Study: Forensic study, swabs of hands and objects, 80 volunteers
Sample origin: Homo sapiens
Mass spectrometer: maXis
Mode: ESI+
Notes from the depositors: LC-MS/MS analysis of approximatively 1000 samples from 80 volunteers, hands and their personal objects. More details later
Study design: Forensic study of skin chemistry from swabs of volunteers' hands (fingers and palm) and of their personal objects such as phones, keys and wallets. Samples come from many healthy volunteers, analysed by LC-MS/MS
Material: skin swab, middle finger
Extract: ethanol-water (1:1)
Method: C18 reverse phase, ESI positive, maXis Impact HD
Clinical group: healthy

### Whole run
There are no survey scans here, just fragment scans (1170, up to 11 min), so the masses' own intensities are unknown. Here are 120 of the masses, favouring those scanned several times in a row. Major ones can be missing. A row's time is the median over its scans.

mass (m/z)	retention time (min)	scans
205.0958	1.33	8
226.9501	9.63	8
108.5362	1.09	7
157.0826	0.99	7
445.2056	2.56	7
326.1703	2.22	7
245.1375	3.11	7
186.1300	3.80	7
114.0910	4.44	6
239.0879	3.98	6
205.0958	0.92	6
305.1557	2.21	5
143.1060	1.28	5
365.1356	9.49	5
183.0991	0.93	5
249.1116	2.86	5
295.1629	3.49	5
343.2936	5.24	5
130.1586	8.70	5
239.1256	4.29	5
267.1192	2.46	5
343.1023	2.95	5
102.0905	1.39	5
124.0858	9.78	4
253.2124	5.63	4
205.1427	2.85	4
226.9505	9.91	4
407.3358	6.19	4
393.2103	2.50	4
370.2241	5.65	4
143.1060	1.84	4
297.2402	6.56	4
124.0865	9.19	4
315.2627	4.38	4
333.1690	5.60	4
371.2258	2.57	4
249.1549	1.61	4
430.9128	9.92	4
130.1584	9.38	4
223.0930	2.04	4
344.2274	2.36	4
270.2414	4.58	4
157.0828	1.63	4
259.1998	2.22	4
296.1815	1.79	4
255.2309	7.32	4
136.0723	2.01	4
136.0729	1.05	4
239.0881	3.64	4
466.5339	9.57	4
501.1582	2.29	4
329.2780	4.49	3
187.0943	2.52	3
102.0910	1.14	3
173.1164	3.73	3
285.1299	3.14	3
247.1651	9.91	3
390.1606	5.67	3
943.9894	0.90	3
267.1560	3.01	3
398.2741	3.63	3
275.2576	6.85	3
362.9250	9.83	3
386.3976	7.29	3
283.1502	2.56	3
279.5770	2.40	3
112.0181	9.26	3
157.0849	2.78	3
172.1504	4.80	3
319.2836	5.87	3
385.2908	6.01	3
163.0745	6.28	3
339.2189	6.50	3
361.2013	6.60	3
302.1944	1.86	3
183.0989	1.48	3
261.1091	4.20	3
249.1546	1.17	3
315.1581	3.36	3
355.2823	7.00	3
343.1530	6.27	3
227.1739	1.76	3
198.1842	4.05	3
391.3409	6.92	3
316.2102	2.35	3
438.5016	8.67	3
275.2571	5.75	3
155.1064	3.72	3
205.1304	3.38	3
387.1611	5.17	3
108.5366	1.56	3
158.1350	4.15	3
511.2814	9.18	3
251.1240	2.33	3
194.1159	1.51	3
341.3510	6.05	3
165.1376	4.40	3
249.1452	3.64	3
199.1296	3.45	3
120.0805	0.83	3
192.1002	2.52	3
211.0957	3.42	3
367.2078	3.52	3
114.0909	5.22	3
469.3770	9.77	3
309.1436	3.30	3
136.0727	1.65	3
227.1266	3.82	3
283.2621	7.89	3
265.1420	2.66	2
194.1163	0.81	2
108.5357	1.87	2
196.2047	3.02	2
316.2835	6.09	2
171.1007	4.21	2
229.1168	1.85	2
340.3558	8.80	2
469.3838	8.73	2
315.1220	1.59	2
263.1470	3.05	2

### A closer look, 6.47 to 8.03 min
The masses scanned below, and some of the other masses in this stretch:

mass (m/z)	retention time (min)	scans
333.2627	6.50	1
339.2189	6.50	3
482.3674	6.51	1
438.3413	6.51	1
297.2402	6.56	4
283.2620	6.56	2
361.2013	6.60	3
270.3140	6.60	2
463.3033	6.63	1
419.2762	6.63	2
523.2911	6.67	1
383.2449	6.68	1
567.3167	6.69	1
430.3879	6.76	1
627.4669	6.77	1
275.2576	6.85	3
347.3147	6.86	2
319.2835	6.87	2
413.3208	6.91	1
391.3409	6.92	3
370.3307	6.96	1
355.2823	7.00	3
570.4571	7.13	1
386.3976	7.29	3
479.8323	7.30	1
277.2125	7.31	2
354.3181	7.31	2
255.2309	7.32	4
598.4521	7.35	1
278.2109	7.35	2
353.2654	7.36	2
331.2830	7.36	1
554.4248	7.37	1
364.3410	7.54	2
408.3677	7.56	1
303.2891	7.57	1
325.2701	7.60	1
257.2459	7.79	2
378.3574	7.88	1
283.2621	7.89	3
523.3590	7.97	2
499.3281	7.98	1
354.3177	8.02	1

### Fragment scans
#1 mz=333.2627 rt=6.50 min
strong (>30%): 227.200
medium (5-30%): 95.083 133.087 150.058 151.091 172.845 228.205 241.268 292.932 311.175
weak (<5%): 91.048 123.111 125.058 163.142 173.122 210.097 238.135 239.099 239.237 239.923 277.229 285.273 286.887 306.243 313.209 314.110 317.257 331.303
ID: Likely formula C18H36O5 ([M+H]+, ion C18H37O5+).
Peak assignments: m/z 227.200 C14H27O2+ | m/z 239.237 C16H31O+
Structure candidates for C18H36O5 [M+H]+, most likely first: 0.38 2-[2-(2-hydroxyethoxy)ethoxy]ethyl dodecanoate, CCCCCCCCCCCC(=O)OCCOCCOCCO | 0.05 2-[2-(2-hydroxyethoxy)ethoxy]ethyl 2-butyloctanoate, CCCCCCC(CCCC)C(=O)OCCOCCOCCO | 0.05 2-[2-[2-[2-[(E)-dec-1-enoxy]ethoxy]ethoxy]ethoxy]ethanol, CCCCCCCCC=COCCOCCOCCOCCO | 0.04 ethyl 2-[2-(2-hydroxyethoxy)ethoxy]dodecanoate, CCCCCCCCCCC(OCCOCCO)C(=O)OCC | 0.03 2-[2-(2-hydroxyethoxy)ethoxy]ethyl 2,4-diethyloctanoate, CCCCC(CC)CC(CC)C(=O)OCCOCCOCCO | 0.45 none of these

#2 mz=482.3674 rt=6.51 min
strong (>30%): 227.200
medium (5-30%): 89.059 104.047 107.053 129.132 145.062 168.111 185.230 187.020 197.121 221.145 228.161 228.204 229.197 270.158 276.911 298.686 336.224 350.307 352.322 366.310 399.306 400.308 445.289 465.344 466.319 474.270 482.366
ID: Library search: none. Formula candidates: C28H52NO3S+ 0.10. Fragments with one fitting formula: 89.059 C4H9O2+.

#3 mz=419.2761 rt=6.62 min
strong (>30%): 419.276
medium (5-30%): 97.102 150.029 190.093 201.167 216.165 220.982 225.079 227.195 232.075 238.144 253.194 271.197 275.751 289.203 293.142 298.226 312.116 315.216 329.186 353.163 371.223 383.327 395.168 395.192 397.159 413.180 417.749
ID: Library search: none. No confident formula. Fragments with one fitting formula: 97.102 C7H13+.

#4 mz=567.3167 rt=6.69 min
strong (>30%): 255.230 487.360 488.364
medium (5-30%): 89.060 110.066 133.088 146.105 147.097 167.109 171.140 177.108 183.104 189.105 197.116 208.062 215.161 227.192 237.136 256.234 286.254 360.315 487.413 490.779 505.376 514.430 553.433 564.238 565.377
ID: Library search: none. No confident formula. Neutral losses: SO3 to 487.360. Fragments with one fitting formula: 89.060 C4H9O2+.

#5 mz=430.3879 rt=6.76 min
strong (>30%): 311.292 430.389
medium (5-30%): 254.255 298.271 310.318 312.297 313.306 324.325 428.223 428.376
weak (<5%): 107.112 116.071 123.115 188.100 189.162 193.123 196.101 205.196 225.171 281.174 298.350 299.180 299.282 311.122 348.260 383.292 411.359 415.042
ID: Ion formula probably C25H52NO4+.
Peak assignments: m/z 189.162 C14H21+ | m/z 311.292 C20H39O2+ | m/z 324.325 C21H42NO+ | m/z 430.389 precursor

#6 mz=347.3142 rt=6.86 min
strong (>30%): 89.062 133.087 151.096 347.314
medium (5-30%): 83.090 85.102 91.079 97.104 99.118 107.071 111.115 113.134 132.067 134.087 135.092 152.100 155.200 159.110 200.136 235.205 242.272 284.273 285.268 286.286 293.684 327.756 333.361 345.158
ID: Likely formula C20H42O4 ([M+H]+, ion C20H43O4+). Likely class: Organooxygen compounds.
Peak assignments: m/z 85.102 C6H13+ | m/z 107.071 C4H11O3+ | m/z 111.115 C8H15+ | m/z 151.096 C6H15O4+ | m/z 347.314 precursor
Structure candidates for C20H42O4 [M+H]+, most likely first: 0.38 2-[2-(2-tetradecoxyethoxy)ethoxy]ethanol, CCCCCCCCCCCCCCOCCOCCOCCO | 0.05 1-[2-[2-(2-hexoxyethoxy)ethoxy]ethoxy]octane, CCCCCCCCOCCOCCOCCOCCCCCC | 0.03 2-[2-(2-tetradecan-5-yloxyethoxy)ethoxy]ethanol, CCCCCCCCCC(CCCC)OCCOCCOCCO | 0.54 none of these

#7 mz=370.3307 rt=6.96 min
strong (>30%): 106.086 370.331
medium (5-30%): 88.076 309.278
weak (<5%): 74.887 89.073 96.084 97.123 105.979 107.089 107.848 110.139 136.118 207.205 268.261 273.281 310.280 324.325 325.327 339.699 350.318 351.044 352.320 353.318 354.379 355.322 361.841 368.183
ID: Tentative: FA 18:1 amide of diethanolamine (C22H43NO3, [M+H]+). The chain is known only by its carbons and double bonds. (N-acyl amide).
Peak assignments: m/z 88.076 C4H10NO+ | m/z 106.086 C4H12NO2+ | m/z 309.278 C20H37O2+ | m/z 352.320 C22H42NO2+ | m/z 370.331 precursor

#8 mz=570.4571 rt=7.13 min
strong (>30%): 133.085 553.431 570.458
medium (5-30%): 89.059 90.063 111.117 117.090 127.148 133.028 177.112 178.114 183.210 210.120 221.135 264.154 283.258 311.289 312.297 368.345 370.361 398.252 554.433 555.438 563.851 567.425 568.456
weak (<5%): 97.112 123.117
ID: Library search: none. No confident formula. Neutral losses: NH3 to 553.431. Fragments with one fitting formula: 127.148 C9H19+, 123.117 C9H15+, 111.117 C8H15+, 89.059 C4H9O2+.

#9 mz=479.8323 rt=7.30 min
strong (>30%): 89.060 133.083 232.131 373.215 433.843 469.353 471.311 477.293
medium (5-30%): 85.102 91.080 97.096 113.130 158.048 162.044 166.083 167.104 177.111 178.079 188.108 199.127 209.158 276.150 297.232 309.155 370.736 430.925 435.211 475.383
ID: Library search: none. No confident formula. Fragments with one fitting formula: 89.060 C4H9O2+, 85.102 C6H13+.

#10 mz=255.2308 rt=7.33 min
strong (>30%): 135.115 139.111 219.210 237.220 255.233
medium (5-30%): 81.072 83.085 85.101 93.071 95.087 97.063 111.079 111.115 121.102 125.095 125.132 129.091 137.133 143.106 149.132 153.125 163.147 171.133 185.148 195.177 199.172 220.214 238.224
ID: Ion formula C16H31O2+; adduct and structure open.
Peak assignments: m/z 83.085 C6H11+ | m/z 85.101 C6H13+ | m/z 93.071 C7H9+ | m/z 97.063 C6H9O+ | m/z 111.079 C7H11O+ | m/z 125.095 C8H13O+ | m/z 125.132 C9H17+ | m/z 129.091 C7H13O2+ | m/z 135.115 C10H15+ | m/z 137.133 C10H17+ | m/z 139.111 C9H15O+ | m/z 143.106 C8H15O2+ | m/z 219.210 C16H27+ | m/z 237.220 C16H29O+ | m/z 255.233 precursor

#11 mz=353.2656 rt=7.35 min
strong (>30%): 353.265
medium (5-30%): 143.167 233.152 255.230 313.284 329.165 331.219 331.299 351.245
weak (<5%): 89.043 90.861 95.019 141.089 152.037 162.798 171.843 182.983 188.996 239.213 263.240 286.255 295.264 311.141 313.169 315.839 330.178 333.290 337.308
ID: Ion formula C19H38NaO4+; adduct and structure open. This ion alone may not settle the call.

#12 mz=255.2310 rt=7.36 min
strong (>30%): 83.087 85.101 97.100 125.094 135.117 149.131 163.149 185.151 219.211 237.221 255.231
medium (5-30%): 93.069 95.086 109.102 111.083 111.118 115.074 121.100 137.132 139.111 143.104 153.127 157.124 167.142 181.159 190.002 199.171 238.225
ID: Ion formula C16H31O2+; adduct and structure open.
Peak assignments: m/z 85.101 C6H13+ | m/z 93.069 C7H9+ | m/z 95.086 C7H11+ | m/z 97.100 C7H13+ | m/z 109.102 C8H13+ | m/z 115.074 C6H11O2+ | m/z 121.100 C9H13+ | m/z 135.117 C10H15+ | m/z 137.132 C10H17+ | m/z 139.111 C9H15O+ | m/z 153.127 C10H17O+ | m/z 167.142 C11H19O+ | m/z 181.159 C12H21O+ | m/z 219.211 C16H27+ | m/z 237.221 C16H29O+ | m/z 255.231 precursor

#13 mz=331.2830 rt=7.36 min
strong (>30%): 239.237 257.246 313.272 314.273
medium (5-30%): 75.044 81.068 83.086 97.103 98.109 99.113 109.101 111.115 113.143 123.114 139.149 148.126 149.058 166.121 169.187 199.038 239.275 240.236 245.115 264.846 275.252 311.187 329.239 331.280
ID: Ion formula C19H39O4+; adduct and structure open.
Peak assignments: m/z 75.044 C3H7O2+ | m/z 83.086 C6H11+ | m/z 109.101 C8H13+ | m/z 111.115 C8H15+ | m/z 239.237 C16H31O+ | m/z 257.246 C16H33O2+ | m/z 313.272 C19H37O3+ | m/z 331.280 precursor

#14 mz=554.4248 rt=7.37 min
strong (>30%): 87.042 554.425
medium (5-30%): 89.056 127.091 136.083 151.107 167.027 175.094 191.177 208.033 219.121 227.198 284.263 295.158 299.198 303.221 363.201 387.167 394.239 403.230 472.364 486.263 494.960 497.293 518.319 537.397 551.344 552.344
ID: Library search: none. No confident formula. Neutral losses: NH3 to 537.397. Fragments with one fitting formula: 151.107 C5H15N2O3+.

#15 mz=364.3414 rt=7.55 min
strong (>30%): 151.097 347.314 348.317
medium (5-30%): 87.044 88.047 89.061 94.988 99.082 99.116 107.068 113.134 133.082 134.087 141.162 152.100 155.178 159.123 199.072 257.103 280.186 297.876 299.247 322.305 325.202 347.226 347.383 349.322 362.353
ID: Likely formula C20H42O4 ([M+NH4]+, ion C20H46NO4+).
Peak assignments: m/z 87.044 C4H7O2+ | m/z 99.116 C7H15+ | m/z 151.097 C6H15O4+ | m/z 155.178 C11H23+ | m/z 347.314 C20H43O4+
Structure candidates for C20H42O4 [M+NH4]+, most likely first: 0.38 2-[2-(2-tetradecoxyethoxy)ethoxy]ethanol, CCCCCCCCCCCCCCOCCOCCOCCO | 0.03 2-[2-(2-tetradecan-2-yloxyethoxy)ethoxy]ethanol, CCCCCCCCCCCCC(C)OCCOCCOCCO | 0.59 none of these

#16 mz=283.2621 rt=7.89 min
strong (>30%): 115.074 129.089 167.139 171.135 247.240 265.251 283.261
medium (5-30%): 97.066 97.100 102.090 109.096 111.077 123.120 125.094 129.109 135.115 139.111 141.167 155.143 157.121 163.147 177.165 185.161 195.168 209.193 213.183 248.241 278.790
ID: Ion formula C18H35O2+; adduct and structure open. Some main peaks are unassigned, so the spectrum may be mixed.

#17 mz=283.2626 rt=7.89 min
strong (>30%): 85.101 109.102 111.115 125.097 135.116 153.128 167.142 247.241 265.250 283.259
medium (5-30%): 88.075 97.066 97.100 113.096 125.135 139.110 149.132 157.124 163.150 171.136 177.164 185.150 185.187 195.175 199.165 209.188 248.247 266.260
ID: Ion formula C18H35O2+; adduct and structure open.
Peak assignments: m/z 85.101 C6H13+ | m/z 97.100 C7H13+ | m/z 109.102 C8H13+ | m/z 113.096 C7H13O+ | m/z 135.116 C10H15+ | m/z 139.110 C9H15O+ | m/z 149.132 C11H17+ | m/z 153.128 C10H17O+ | m/z 167.142 C11H19O+ | m/z 171.136 C10H19O2+ | m/z 195.175 C13H23O+ | m/z 247.241 C18H31+ | m/z 265.250 C18H33O+ | m/z 283.259 precursor

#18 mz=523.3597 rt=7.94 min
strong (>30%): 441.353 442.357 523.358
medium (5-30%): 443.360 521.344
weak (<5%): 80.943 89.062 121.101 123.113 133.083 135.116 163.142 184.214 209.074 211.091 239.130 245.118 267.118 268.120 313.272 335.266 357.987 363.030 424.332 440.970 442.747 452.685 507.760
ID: Ion formula probably C28H52NaO7+.

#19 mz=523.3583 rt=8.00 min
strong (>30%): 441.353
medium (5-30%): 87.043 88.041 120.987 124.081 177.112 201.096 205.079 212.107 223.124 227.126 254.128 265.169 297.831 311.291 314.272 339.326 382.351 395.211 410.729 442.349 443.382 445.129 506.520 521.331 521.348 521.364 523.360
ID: Ion formula probably C28H52NaO7+.
Peak assignments: m/z 87.043 C4H7O2+ | m/z 339.326 C22H43O2+ | m/z 523.360 precursor

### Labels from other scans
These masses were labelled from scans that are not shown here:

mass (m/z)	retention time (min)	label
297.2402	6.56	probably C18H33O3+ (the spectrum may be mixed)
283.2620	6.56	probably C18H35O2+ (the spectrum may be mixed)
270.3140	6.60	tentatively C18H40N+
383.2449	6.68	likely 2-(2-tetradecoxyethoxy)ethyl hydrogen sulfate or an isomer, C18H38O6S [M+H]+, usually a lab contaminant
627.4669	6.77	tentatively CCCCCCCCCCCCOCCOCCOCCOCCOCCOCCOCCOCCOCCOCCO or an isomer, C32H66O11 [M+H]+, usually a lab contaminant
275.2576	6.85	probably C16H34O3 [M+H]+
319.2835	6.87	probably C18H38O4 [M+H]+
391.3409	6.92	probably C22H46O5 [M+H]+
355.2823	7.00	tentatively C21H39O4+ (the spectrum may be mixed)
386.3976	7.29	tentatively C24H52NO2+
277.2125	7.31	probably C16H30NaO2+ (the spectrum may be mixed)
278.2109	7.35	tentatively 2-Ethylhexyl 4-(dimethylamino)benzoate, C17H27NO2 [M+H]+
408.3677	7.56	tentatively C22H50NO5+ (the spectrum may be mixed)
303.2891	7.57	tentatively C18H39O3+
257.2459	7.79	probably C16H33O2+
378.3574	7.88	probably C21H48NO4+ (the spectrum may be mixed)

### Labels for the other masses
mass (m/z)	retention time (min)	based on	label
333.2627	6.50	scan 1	probably C18H36O5 [M+H]+
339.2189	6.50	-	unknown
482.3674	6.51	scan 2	unknown
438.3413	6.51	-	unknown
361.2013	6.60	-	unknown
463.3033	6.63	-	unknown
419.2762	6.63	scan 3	unknown
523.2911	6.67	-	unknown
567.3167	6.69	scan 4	unknown
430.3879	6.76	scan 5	tentatively C25H52NO4+
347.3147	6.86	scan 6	probably C20H42O4 [M+H]+
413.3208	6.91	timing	probably [M+Na]+ of the molecule that gives 391.3409 (C22H46O5)
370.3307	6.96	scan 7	tentatively FA 18:1 amide of diethanolamine or an isomer, C22H43NO3 [M+H]+, usually a lab contaminant
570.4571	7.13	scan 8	unknown
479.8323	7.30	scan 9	unknown
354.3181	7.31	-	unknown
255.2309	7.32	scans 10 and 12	C16H31O2+
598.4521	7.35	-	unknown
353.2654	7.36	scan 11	probably C19H38NaO4+
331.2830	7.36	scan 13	C19H39O4+
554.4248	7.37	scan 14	unknown
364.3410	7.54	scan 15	probably C20H42O4 [M+NH4]+
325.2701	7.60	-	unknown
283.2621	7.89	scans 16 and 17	probably C18H35O2+ (the spectrum may be mixed)
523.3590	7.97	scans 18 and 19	tentatively C28H52NaO7+
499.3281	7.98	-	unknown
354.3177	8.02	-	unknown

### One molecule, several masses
- At 6.92 min, 2 masses probably come from one molecule, C22H46O5: 391.3409 [M+H]+ and 413.3208 [M+Na]+.